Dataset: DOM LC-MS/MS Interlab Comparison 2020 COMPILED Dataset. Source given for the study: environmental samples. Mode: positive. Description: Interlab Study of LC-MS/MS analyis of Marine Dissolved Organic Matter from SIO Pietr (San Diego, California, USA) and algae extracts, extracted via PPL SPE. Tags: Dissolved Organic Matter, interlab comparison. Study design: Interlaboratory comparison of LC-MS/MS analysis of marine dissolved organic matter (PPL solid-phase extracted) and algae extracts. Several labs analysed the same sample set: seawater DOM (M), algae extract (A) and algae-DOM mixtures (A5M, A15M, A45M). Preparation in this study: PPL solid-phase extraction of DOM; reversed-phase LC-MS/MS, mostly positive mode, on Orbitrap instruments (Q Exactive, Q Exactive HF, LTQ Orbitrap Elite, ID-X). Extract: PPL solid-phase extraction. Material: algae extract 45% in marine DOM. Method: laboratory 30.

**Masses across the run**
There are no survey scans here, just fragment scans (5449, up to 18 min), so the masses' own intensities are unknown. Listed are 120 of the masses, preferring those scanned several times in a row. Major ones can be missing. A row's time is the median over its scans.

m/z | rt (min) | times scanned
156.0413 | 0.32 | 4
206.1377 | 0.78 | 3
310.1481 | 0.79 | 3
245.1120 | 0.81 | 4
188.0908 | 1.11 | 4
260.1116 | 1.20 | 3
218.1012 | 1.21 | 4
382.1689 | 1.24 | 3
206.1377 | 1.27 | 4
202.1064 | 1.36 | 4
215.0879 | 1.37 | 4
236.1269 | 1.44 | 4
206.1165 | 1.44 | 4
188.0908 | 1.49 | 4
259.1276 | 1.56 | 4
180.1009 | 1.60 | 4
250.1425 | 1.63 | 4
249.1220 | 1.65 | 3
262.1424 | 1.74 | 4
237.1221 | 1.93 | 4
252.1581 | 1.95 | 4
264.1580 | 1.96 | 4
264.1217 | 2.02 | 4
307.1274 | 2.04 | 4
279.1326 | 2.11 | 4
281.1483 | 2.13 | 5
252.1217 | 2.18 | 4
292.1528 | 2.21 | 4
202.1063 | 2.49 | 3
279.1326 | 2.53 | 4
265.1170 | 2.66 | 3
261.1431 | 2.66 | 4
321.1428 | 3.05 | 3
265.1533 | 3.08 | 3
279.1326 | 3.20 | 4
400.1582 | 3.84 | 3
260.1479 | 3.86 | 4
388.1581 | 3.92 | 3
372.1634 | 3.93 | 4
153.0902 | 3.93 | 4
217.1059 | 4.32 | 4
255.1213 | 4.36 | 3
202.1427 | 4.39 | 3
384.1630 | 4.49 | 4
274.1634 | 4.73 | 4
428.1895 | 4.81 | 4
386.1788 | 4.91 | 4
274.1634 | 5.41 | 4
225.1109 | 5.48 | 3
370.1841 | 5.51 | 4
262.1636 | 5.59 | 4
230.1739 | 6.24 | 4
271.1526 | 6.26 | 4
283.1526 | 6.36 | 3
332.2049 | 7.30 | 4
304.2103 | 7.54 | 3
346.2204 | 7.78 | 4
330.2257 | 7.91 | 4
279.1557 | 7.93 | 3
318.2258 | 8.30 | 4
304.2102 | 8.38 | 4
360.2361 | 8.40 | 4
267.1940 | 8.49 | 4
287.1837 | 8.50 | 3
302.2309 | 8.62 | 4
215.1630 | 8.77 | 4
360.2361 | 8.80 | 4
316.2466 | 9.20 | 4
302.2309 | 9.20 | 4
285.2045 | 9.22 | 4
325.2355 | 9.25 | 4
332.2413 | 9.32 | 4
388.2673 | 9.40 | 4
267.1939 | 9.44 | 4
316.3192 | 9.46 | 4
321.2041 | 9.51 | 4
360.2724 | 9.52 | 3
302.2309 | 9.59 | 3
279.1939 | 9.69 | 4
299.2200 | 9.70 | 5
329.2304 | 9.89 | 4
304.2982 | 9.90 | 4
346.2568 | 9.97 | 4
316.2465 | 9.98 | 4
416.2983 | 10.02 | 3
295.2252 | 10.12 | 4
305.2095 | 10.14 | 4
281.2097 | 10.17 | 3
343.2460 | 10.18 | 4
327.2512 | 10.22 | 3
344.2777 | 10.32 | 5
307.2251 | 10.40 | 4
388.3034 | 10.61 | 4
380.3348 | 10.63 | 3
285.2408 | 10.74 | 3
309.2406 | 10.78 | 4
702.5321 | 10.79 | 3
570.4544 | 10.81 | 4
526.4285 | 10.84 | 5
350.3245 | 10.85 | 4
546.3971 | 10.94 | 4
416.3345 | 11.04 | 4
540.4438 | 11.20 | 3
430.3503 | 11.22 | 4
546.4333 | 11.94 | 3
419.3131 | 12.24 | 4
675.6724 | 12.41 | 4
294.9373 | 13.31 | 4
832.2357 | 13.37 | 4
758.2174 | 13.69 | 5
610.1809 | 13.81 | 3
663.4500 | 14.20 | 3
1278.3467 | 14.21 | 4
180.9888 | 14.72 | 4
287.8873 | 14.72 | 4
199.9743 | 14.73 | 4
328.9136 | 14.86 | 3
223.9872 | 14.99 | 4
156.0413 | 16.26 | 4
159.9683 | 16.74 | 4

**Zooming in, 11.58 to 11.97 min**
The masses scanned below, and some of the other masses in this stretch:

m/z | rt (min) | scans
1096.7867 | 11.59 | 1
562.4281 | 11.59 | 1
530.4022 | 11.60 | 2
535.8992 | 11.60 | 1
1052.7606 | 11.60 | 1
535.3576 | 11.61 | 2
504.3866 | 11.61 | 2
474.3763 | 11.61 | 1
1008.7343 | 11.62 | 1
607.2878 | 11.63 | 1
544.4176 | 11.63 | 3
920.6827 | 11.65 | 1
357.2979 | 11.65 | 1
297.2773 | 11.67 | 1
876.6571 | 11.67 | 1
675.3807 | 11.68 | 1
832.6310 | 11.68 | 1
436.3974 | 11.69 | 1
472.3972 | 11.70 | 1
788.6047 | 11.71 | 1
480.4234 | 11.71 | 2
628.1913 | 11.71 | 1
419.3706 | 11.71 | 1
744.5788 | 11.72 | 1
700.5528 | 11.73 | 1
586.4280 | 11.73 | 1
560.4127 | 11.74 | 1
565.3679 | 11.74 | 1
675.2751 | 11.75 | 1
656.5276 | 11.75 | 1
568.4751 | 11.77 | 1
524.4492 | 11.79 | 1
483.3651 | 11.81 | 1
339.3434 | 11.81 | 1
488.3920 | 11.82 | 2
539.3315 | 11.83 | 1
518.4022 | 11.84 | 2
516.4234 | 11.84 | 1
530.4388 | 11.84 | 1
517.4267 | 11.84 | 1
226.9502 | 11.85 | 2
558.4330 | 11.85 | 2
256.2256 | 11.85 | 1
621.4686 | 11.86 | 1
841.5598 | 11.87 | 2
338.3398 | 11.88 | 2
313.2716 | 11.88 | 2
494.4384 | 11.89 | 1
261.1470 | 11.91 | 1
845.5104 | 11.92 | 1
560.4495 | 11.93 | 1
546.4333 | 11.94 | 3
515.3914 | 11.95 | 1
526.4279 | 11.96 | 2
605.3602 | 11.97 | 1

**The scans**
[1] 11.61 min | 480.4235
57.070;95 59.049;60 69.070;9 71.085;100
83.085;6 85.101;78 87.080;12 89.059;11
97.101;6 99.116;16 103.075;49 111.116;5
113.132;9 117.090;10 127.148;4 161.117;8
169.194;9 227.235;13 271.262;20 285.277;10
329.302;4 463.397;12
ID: [M+NH4]+ of C26H54O6; a weak lead is CCCCCCCCCCCCCOCC(C)OCC(C)OCC(C)OCCOCCO or something close to it. Confidence 0.51. Likely class: Organooxygen compounds.
Chance of each structure for C26H54O6 [M+NH4]+: CCCCCCCCCCCCCOCC(C)OCC(C)OCC(C)OCCOCCO 0.26; CCCCCCCCCCCCCCOCC(C)OCC(C)OCCOCCOCCO 0.05; none of these 0.69
Peak assignments: m/z 57.070 C4H9+; m/z 59.049 C3H7O+; m/z 69.070 C5H9+; m/z 71.085 C5H11+; m/z 83.085 C6H11+; m/z 85.101 C6H13+; m/z 87.080 C5H11O+; m/z 97.101 C7H13+; m/z 99.116 C7H15+; m/z 103.075 C5H11O2+; m/z 111.116 C8H15+; m/z 113.132 C8H17+; m/z 117.090 C6H13O2+; m/z 161.117 C8H17O3+; m/z 169.194 C12H25+; m/z 227.235 C15H31O+; m/z 463.397 C26H55O6+

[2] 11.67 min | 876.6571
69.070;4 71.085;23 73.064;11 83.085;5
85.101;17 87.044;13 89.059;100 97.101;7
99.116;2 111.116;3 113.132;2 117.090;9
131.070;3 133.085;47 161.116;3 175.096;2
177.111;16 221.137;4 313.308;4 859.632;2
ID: [M+NH4]+ of C44H90O15; a weak lead is CCCCCCCCCCCCCCCCOCCOCCOCCOCCOCCOCCOCCOCCOCCOCCOCCOCCOCCOCCO or something close to it. Confidence 0.52. Likely class: Organooxygen compounds.
Chance of each structure for C44H90O15 [M+NH4]+: CCCCCCCCCCCCCCCCOCCOCCOCCOCCOCCOCCOCCOCCOCCOCCOCCOCCOCCOCCO 0.43; none of these 0.57
Peak assignments: m/z 71.085 C5H11+; m/z 73.064 C4H9O+; m/z 83.085 C6H11+; m/z 85.101 C6H13+; m/z 87.044 C4H7O2+; m/z 89.059 C4H9O2+; m/z 97.101 C7H13+; m/z 117.090 C6H13O2+; m/z 133.085 C6H13O3+; m/z 177.111 C8H17O4+

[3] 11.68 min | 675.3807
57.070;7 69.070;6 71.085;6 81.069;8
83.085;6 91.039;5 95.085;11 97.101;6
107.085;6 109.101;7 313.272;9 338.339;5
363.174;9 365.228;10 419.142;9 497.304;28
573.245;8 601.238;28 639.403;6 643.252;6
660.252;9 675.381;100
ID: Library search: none. Formula: undetermined. By mass alone: 109.101 C8H13+, 107.085 C8H11+, 97.101 C7H13+, 95.085 C7H11+, 91.039 C3H7O3+, 83.085 C6H11+, 81.069 C6H9+, 71.085 C5H11+, 69.070 C5H9+, 57.070 C4H9+.

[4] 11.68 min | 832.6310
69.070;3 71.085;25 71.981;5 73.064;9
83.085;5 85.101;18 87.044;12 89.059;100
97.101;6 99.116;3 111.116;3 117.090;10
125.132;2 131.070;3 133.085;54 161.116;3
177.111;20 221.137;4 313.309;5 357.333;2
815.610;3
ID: Ion C42H90NO14+, likely [M+NH4]+ of C42H86O14; structure open. Confidence 0.95. Likely class: Organooxygen compounds.
Peak assignments: m/z 71.085 C5H11+; m/z 73.064 C4H9O+; m/z 83.085 C6H11+; m/z 85.101 C6H13+; m/z 87.044 C4H7O2+; m/z 89.059 C4H9O2+; m/z 97.101 C7H13+; m/z 117.090 C6H13O2+; m/z 133.085 C6H13O3+; m/z 177.111 C8H17O4+; m/z 221.137 C10H21O5+; m/z 313.309 C20H41O2+

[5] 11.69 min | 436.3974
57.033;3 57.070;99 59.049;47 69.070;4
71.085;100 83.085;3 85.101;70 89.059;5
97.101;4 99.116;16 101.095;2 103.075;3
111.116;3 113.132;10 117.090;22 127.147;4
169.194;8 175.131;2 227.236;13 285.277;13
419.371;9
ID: [M+NH4]+ of C24H50O5; a weak lead is CCCCCCCCCCCCOCC(C)OCC(C)OCC(C)OCC(C)O or something close to it. Confidence 0.51. Likely class: Organooxygen compounds.
Chance of each structure for C24H50O5 [M+NH4]+: CCCCCCCCCCCCOCC(C)OCC(C)OCC(C)OCC(C)O 0.44; 2-[2-[2-(2-dodecoxypropoxy)propoxy]propoxy]propan-1-ol, CCCCCCCCCCCCOC(C)COC(C)COC(C)COC(C)CO 0.21; none of these 0.35
Peak assignments: m/z 57.070 C4H9+; m/z 59.049 C3H7O+; m/z 71.085 C5H11+; m/z 85.101 C6H13+; m/z 97.101 C7H13+; m/z 99.116 C7H15+; m/z 113.132 C8H17+; m/z 117.090 C6H13O2+; m/z 127.147 C9H19+; m/z 169.194 C12H25+; m/z 227.236 C15H31O+; m/z 419.371 C24H51O5+

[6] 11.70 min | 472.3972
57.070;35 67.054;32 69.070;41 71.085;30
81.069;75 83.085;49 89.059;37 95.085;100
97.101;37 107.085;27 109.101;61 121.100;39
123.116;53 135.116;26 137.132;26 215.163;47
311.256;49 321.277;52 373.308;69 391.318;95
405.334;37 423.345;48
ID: Ion C27H54NO5+, likely [M+NH4]+ of C27H50O5; structure open. Confidence 0.94.
Peak assignments: m/z 57.070 C4H9+; m/z 67.054 C5H7+; m/z 69.070 C5H9+; m/z 71.085 C5H11+; m/z 81.069 C6H9+; m/z 83.085 C6H11+; m/z 95.085 C7H11+; m/z 97.101 C7H13+; m/z 107.085 C8H11+; m/z 109.101 C8H13+; m/z 123.116 C9H15+; m/z 135.116 C10H15+; m/z 137.132 C10H17+; m/z 215.163 C12H23O3+; m/z 311.256 C19H35O3+; m/z 373.308 C25H41O2+; m/z 391.318 C25H43O3+; m/z 405.334 C26H45O3+; m/z 423.345 C26H47O4+

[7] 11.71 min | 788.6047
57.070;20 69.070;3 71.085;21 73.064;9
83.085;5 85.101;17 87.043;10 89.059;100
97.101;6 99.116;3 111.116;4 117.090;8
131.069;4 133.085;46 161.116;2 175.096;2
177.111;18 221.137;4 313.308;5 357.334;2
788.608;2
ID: Ion C40H86NO13+, likely [M+NH4]+ of C40H82O13; structure open. Confidence 0.98.
Peak assignments: m/z 57.070 C4H9+; m/z 71.085 C5H11+; m/z 73.064 C4H9O+; m/z 83.085 C6H11+; m/z 85.101 C6H13+; m/z 87.043 C4H7O2+; m/z 89.059 C4H9O2+; m/z 97.101 C7H13+; m/z 111.116 C8H15+; m/z 117.090 C6H13O2+; m/z 133.085 C6H13O3+; m/z 177.111 C8H17O4+; m/z 221.137 C10H21O5+; m/z 313.308 C20H41O2+; m/z 788.608 C40H86NO13+ precursor

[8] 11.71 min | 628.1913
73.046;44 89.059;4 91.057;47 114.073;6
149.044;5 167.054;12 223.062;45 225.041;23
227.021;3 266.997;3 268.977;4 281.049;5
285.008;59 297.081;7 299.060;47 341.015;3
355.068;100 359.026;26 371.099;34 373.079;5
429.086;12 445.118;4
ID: Likely siloxane background ion. Confidence 0.95.

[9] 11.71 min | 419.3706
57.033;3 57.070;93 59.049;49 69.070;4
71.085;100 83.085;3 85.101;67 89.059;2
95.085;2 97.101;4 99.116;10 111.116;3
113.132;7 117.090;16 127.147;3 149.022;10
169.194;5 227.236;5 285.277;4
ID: Elutes with scan 5, and together they fit one molecule, C24H50O5, as [M+NH4]+ there and [M+H]+ here. [M+H]+ of C24H50O5; a weak lead is CCCCCCCCCCCCOCC(C)OCC(C)OCC(C)OCC(C)O or something close to it. Confidence 0.51.
Chance of each structure for C24H50O5 [M+H]+: CCCCCCCCCCCCOCC(C)OCC(C)OCC(C)OCC(C)O 0.36; 2-[2-[2-(2-dodecoxypropoxy)propoxy]propoxy]propan-1-ol, CCCCCCCCCCCCOC(C)COC(C)COC(C)COC(C)CO 0.20; none of these 0.44
Peak assignments: m/z 57.070 C4H9+; m/z 59.049 C3H7O+; m/z 69.070 C5H9+; m/z 71.085 C5H11+; m/z 85.101 C6H13+; m/z 99.116 C7H15+; m/z 113.132 C8H17+; m/z 117.090 C6H13O2+; m/z 169.194 C12H25+; m/z 227.236 C15H31O+; m/z 285.277 C18H37O2+

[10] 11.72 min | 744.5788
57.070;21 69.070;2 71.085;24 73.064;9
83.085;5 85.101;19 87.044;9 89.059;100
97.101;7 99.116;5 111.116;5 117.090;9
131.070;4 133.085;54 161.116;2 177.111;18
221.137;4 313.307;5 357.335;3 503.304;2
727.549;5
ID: Ion C38H82NO12+, likely [M+NH4]+ of C38H78O12; structure open. Confidence 0.99. Likely class: Organooxygen compounds.
Chance of each structure for C38H78O12 [M+NH4]+: CCCCCCCCCCCCCCCCOCCOCCOCCOCCOCCOCCOCCOCCOCCOCCOCCO 0.44; none of these 0.56
Peak assignments: m/z 57.070 C4H9+; m/z 71.085 C5H11+; m/z 73.064 C4H9O+; m/z 83.085 C6H11+; m/z 85.101 C6H13+; m/z 87.044 C4H7O2+; m/z 89.059 C4H9O2+; m/z 97.101 C7H13+; m/z 99.116 C7H15+; m/z 111.116 C8H15+; m/z 117.090 C6H13O2+; m/z 133.085 C6H13O3+; m/z 177.111 C8H17O4+; m/z 221.137 C10H21O5+

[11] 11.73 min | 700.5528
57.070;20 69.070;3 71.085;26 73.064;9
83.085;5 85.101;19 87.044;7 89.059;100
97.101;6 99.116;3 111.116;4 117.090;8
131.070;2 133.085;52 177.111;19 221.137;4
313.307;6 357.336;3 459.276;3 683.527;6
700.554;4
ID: [M+NH4]+ of C36H74O11; a weak lead is CCCCCCCCCCCCCCCCOCCOCCOCCOCCOCCOCCOCCOCCOCCOCCO or something close to it. Confidence 0.52. Likely class: Organooxygen compounds.
Chance of each structure for C36H74O11 [M+NH4]+: CCCCCCCCCCCCCCCCOCCOCCOCCOCCOCCOCCOCCOCCOCCOCCO 0.40; none of these 0.60
Peak assignments: m/z 57.070 C4H9+; m/z 71.085 C5H11+; m/z 73.064 C4H9O+; m/z 83.085 C6H11+; m/z 85.101 C6H13+; m/z 87.044 C4H7O2+; m/z 89.059 C4H9O2+; m/z 97.101 C7H13+; m/z 117.090 C6H13O2+; m/z 133.085 C6H13O3+; m/z 177.111 C8H17O4+; m/z 221.137 C10H21O5+; m/z 683.527 C36H75O11+; m/z 700.554 C36H78NO11+ precursor

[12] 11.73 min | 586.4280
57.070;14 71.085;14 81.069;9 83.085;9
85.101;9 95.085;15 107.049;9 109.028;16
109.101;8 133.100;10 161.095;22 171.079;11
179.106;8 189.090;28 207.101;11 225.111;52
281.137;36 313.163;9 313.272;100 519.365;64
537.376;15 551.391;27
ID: Ion C32H60NO8+, likely [M+NH4]+ of C32H56O8; structure open. Confidence 1.00. Likely class: Glycerolipids.
Peak assignments: m/z 57.070 C4H9+; m/z 71.085 C5H11+; m/z 81.069 C6H9+; m/z 83.085 C6H11+; m/z 85.101 C6H13+; m/z 95.085 C7H11+; m/z 107.049 C7H7O+; m/z 109.028 C6H5O2+; m/z 109.101 C8H13+; m/z 133.100 C10H13+; m/z 161.095 C11H13O+; m/z 171.079 C12H11O+; m/z 179.106 C11H15O2+; m/z 189.090 C12H13O2+; m/z 207.101 C12H15O3+; m/z 225.111 C12H17O4+; m/z 281.137 C15H21O5+; m/z 313.163 C16H25O6+; m/z 313.272 C19H37O3+; m/z 519.365 C31H51O6+; m/z 537.376 C31H53O7+; m/z 551.391 C32H55O7+

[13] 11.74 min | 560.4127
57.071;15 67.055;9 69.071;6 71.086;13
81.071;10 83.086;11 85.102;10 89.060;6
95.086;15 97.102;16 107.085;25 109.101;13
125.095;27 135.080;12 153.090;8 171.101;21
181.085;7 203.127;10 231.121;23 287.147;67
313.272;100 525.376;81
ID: Ion C30H58NO8+, likely [M+NH4]+ of C30H54O8; structure open. Confidence 1.00. Likely class: Glycerolipids.
Peak assignments: m/z 107.085 C8H11+; m/z 109.101 C8H13+; m/z 125.095 C8H13O+; m/z 135.080 C9H11O+; m/z 153.090 C9H13O2+; m/z 171.101 C9H15O3+; m/z 181.085 C10H13O3+; m/z 203.127 C10H19O4+; m/z 231.121 C11H19O5+; m/z 287.147 C14H23O6+; m/z 313.272 C19H37O3+; m/z 525.376 C30H53O7+

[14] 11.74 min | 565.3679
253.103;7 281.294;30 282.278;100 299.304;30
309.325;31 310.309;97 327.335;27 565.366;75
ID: Appears at about the same time as scan 13, and together they fit one molecule, C30H54O8, as [M+NH4]+ there and [M+Na]+ here. The ion is then C30H54NaO8+.

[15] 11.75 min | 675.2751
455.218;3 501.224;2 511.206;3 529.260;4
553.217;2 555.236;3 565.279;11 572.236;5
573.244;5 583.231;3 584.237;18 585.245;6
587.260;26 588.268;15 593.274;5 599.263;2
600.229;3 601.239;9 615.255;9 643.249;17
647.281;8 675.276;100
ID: Ion C37H40N4NaO7+, likely [M+Na]+ of C37H40N4O7; structure open. Confidence 0.94. Likely class: Tetrapyrroles and derivatives.
Chance of each structure for C37H40N4O7 [M+Na]+: C=Cc1c(C)c2cc3nc(c4c5nc(cc6[nH]c(cc1[nH]2)c(C)c6CC)C(C)=C5C(=O)OC4(OC)C(=O)OC)C(CCC(=O)OC)C3C 0.13; C=Cc1c(C)c2cc3nc(c(C(=O)C(=O)OC)c4nc(cc5[nH]c(cc1[nH]2)c(C)c5CC)C(C)=C4C(=O)OC)C(CCC(=O)OC)C3C (in silico) 0.04; none of these 0.83
Peak assignments: m/z 565.279 C34H37N4O4+; m/z 572.236 C32H34N3O7+; m/z 573.244 C33H34N4NaO4+; m/z 583.231 C36H31N4O4+; m/z 587.260 C34H36N4NaO4+; m/z 599.263 C37H35N4O4+; m/z 600.229 C34H33N4NaO5+•; m/z 601.239 C34H34N4NaO5+; m/z 615.255 C35H36N4NaO5+; m/z 643.249 C36H36N4NaO6+; m/z 647.281 C36H40N4NaO6+; m/z 675.276 C37H40N4NaO7+ precursor

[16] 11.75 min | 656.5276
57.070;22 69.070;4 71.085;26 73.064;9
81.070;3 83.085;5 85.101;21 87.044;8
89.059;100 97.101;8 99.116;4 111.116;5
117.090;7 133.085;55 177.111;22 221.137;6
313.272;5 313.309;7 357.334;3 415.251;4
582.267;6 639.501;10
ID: [M+NH4]+ of C34H70O10; a weak lead is CCCCCCCCCCCCCCCCOCCOCCOCCOCCOCCOCCOCCOCCOCCO or something close to it. Confidence 0.70.
Peak assignments: m/z 57.070 C4H9+; m/z 71.085 C5H11+; m/z 73.064 C4H9O+; m/z 83.085 C6H11+; m/z 85.101 C6H13+; m/z 87.044 C4H7O2+; m/z 97.101 C7H13+; m/z 111.116 C8H15+; m/z 117.090 C6H13O2+; m/z 313.272 C19H37O3+; m/z 313.309 C20H41O2+; m/z 415.251 C18H39O10+; m/z 639.501 C34H71O10+

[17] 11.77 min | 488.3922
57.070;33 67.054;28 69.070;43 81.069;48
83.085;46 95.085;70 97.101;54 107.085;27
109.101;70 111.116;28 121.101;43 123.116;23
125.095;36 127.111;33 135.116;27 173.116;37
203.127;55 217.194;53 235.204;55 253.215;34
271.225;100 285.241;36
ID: Ion formula C27H54NO6+; adduct and structure open. Confidence 0.93.
Peak assignments: m/z 57.070 C4H9+; m/z 67.054 C5H7+; m/z 69.070 C5H9+; m/z 81.069 C6H9+; m/z 83.085 C6H11+; m/z 95.085 C7H11+; m/z 97.101 C7H13+; m/z 107.085 C8H11+; m/z 109.101 C8H13+; m/z 111.116 C8H15+; m/z 123.116 C9H15+; m/z 125.095 C8H13O+; m/z 127.111 C8H15O+; m/z 135.116 C10H15+; m/z 173.116 C9H17O3+; m/z 203.127 C10H19O4+; m/z 217.194 C16H25+; m/z 235.204 C16H27O+; m/z 253.215 C16H29O2+; m/z 271.225 C16H31O3+; m/z 285.241 C17H33O3+

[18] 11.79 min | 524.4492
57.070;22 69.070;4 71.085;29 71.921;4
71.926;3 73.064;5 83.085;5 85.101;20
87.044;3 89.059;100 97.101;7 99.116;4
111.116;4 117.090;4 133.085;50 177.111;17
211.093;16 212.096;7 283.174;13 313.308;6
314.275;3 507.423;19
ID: Ion C28H62NO7+, likely [M+NH4]+ of C28H58O7; structure open. Confidence 0.98. Likely class: Organooxygen compounds.
Peak assignments: m/z 57.070 C4H9+; m/z 71.085 C5H11+; m/z 73.064 C4H9O+; m/z 83.085 C6H11+; m/z 85.101 C6H13+; m/z 97.101 C7H13+; m/z 283.174 C12H27O7+; m/z 507.423 C28H59O7+

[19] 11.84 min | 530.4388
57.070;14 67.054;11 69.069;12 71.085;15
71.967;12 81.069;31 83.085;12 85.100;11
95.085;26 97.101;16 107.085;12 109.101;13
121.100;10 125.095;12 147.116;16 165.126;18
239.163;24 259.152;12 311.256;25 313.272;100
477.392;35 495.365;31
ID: Ion C30H60NO6+, likely [M+NH4]+ of C30H56O6; structure open. Confidence 1.00. Likely class: Glycerolipids.
Peak assignments: m/z 57.070 C4H9+; m/z 67.054 C5H7+; m/z 69.069 C5H9+; m/z 71.085 C5H11+; m/z 81.069 C6H9+; m/z 83.085 C6H11+; m/z 85.100 C6H13+; m/z 95.085 C7H11+; m/z 97.101 C7H13+; m/z 107.085 C8H11+; m/z 109.101 C8H13+; m/z 125.095 C8H13O+; m/z 147.116 C11H15+; m/z 165.126 C11H17O+; m/z 239.163 C14H23O3+; m/z 259.152 C13H23O5+; m/z 311.256 C19H35O3+; m/z 313.272 C19H37O3+; m/z 477.392 C30H53O4+

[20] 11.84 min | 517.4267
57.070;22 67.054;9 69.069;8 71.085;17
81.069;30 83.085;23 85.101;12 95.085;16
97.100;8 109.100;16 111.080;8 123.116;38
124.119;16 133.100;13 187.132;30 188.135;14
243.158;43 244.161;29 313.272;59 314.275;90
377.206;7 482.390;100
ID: Ion formula C29H58NO6+; adduct and structure open. Confidence 0.94. Likely class: Glycerolipids. What was isolated is the M+1 isotope of that ion.

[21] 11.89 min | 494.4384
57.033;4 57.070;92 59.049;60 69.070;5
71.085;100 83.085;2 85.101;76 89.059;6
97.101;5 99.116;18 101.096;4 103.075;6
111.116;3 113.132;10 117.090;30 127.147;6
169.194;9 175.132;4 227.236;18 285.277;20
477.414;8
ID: Ion C27H60NO6+, likely [M+NH4]+ of C27H56O6; structure open. Confidence 0.99. Likely class: Organooxygen compounds.
Chance of each structure for C27H56O6 [M+NH4]+: CCCCCCCCCCCCOCC(C)OCC(C)OCC(C)OCC(C)OCC(C)O (in silico) 0.19; CCCCCCCCCCCCOC(C)COC(C)COC(C)COC(C)COC(C)CO 0.12; none of these 0.69
Peak assignments: m/z 57.070 C4H9+; m/z 59.049 C3H7O+; m/z 69.070 C5H9+; m/z 71.085 C5H11+; m/z 85.101 C6H13+; m/z 97.101 C7H13+; m/z 99.116 C7H15+; m/z 101.096 C6H13O+; m/z 103.075 C5H11O2+; m/z 113.132 C8H17+; m/z 117.090 C6H13O2+; m/z 127.147 C9H19+; m/z 169.194 C12H25+; m/z 227.236 C15H31O+

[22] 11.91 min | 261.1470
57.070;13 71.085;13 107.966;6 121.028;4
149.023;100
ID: Ion formula C16H21O3+; adduct and structure open. Confidence 1.00.
Peak assignments: m/z 57.070 C4H9+; m/z 71.085 C5H11+; m/z 149.023 C8H5O3+

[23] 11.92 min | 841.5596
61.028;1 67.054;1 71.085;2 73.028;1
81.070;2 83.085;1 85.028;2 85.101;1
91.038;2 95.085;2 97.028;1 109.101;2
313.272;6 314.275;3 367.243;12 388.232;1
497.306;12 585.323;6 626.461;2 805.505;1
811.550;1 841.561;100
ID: Ion C44H82NaO13+, likely [M+Na]+ of C44H82O13; structure open. Confidence 0.82. Likely class: Saccharolipids.
Peak assignments: m/z 61.028 C2H5O2+; m/z 67.054 C5H7+; m/z 71.085 C5H11+; m/z 73.028 C3H5O2+; m/z 81.070 C6H9+; m/z 83.085 C6H11+; m/z 85.028 C4H5O2+; m/z 85.101 C6H13+; m/z 91.038 C3H7O3+; m/z 95.085 C7H11+; m/z 97.028 C5H5O2+; m/z 109.101 C8H13+; m/z 313.272 C19H37O3+; m/z 367.243 C19H36NaO5+; m/z 497.306 C25H46NaO8+; m/z 585.323 C28H50NaO11+; m/z 811.550 C43H80NaO12+; m/z 841.561 C44H82NaO13+ precursor

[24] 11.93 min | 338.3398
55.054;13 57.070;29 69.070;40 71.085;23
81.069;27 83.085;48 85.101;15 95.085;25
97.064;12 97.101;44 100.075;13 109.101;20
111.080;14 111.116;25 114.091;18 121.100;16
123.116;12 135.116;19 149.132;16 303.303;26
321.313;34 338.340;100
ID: Ion C22H44NO+, likely [M+H]+ of C22H43NO; structure open. Confidence 0.96. Likely class: Fatty Acyls.
Peak assignments: m/z 55.054 C4H7+; m/z 57.070 C4H9+; m/z 69.070 C5H9+; m/z 71.085 C5H11+; m/z 81.069 C6H9+; m/z 83.085 C6H11+; m/z 85.101 C6H13+; m/z 95.085 C7H11+; m/z 97.064 C6H9O+; m/z 97.101 C7H13+; m/z 100.075 C5H10NO+; m/z 109.101 C8H13+; m/z 111.080 C7H11O+; m/z 111.116 C8H15+; m/z 114.091 C6H12NO+; m/z 123.116 C9H15+; m/z 135.116 C10H15+; m/z 149.132 C11H17+; m/z 303.303 C22H39+; m/z 321.313 C22H41O+; m/z 338.340 C22H44NO+ precursor

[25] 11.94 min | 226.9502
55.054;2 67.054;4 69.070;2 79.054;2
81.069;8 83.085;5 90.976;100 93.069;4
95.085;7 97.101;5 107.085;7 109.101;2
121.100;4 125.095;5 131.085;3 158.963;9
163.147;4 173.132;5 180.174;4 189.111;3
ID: Likely salt cluster ion. Confidence 0.97.

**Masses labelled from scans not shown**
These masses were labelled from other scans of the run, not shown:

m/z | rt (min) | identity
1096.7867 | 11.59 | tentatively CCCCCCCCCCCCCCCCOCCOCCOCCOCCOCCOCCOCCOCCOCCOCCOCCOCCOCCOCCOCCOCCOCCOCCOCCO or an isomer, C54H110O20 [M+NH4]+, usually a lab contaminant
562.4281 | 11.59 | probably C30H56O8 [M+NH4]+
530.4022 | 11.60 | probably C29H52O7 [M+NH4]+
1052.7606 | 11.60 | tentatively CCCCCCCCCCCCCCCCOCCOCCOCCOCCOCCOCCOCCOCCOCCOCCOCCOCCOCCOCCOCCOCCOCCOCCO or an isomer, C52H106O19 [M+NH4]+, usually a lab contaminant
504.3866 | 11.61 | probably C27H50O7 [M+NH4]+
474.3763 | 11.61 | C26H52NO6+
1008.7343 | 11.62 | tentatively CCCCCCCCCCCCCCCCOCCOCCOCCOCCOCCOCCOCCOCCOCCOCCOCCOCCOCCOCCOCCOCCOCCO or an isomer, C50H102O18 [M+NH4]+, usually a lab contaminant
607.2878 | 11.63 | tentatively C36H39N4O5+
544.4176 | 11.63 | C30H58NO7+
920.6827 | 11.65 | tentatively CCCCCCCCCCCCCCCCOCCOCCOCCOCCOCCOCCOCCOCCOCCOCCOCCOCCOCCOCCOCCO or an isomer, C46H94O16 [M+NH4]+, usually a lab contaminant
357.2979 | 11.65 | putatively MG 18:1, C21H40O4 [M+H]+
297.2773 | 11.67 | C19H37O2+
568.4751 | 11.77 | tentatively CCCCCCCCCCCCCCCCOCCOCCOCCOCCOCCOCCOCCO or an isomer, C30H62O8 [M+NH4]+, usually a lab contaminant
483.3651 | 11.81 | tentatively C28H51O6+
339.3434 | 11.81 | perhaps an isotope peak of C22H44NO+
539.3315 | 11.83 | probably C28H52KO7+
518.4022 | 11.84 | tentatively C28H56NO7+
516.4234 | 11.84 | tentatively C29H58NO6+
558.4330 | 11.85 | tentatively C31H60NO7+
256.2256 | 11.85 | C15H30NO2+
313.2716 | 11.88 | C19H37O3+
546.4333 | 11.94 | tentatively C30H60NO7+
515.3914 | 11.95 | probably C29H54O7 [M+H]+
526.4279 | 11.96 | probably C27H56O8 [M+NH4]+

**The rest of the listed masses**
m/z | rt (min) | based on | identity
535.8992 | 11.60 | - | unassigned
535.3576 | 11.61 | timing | probably [M+Na]+ of the molecule that gives 530.4022 (C29H52O7)
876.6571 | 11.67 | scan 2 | tentatively CCCCCCCCCCCCCCCCOCCOCCOCCOCCOCCOCCOCCOCCOCCOCCOCCOCCOCCOCCO or an isomer, C44H90O15 [M+NH4]+, usually a lab contaminant
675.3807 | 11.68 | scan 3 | unassigned
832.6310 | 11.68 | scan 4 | probably C42H86O14 [M+NH4]+
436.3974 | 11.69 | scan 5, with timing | probably [M+NH4]+ of the molecule that gives 419.3706 (tentatively CCCCCCCCCCCCOCC(C)OCC(C)OCC(C)OCC(C)O or an isomer), usually a lab contaminant
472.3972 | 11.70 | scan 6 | probably C27H50O5 [M+NH4]+
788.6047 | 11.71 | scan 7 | probably C40H82O13 [M+NH4]+
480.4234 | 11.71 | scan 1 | tentatively CCCCCCCCCCCCCOCC(C)OCC(C)OCC(C)OCCOCCO or an isomer, C26H54O6 [M+NH4]+, usually a lab contaminant
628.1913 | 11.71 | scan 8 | probably a siloxane background ion
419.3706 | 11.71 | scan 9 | tentatively CCCCCCCCCCCCOCC(C)OCC(C)OCC(C)OCC(C)O or an isomer, C24H50O5 [M+H]+, usually a lab contaminant
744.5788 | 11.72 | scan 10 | probably C38H78O12 [M+NH4]+
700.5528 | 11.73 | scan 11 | tentatively CCCCCCCCCCCCCCCCOCCOCCOCCOCCOCCOCCOCCOCCOCCOCCO or an isomer, C36H74O11 [M+NH4]+, usually a lab contaminant
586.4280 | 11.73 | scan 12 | probably C32H56O8 [M+NH4]+
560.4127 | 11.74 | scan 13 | probably C30H54O8 [M+NH4]+
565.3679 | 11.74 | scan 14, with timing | probably [M+Na]+ of the molecule that gives 560.4127 (C30H54O8)
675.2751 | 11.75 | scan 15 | probably C37H40N4O7 [M+Na]+
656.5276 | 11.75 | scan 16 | tentatively CCCCCCCCCCCCCCCCOCCOCCOCCOCCOCCOCCOCCOCCOCCO or an isomer, C34H70O10 [M+NH4]+, usually a lab contaminant
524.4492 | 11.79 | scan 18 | probably C28H58O7 [M+NH4]+
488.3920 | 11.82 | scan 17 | C27H54NO6+
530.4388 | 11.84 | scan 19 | probably C30H56O6 [M+NH4]+
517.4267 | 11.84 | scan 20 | perhaps an isotope peak of C29H58NO6+
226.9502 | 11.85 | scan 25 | probably a salt cluster ion
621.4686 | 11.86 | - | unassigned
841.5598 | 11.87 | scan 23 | probably C44H82O13 [M+Na]+
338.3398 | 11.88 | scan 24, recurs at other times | probably C22H43NO [M+H]+ (perhaps background, or a peak's tail)
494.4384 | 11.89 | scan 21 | probably C27H56O6 [M+NH4]+
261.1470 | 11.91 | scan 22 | C16H21O3+
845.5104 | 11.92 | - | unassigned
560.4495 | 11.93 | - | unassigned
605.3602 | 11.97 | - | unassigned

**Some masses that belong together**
- At 11.60 min, 2 masses probably come from one molecule, C29H52O7: 530.4022 [M+NH4]+ and 535.3576 [M+Na]+.
- At 11.71 min, 2 masses probably come from one molecule, tentatively CCCCCCCCCCCCOCC(C)OCC(C)OCC(C)OCC(C)O or an isomer (C24H50O5), usually a lab contaminant: 419.3706 [M+H]+ and 436.3974 [M+NH4]+.
- At 11.74 min, 2 masses probably come from one molecule, C30H54O8: 560.4127 [M+NH4]+ and 565.3679 [M+Na]+.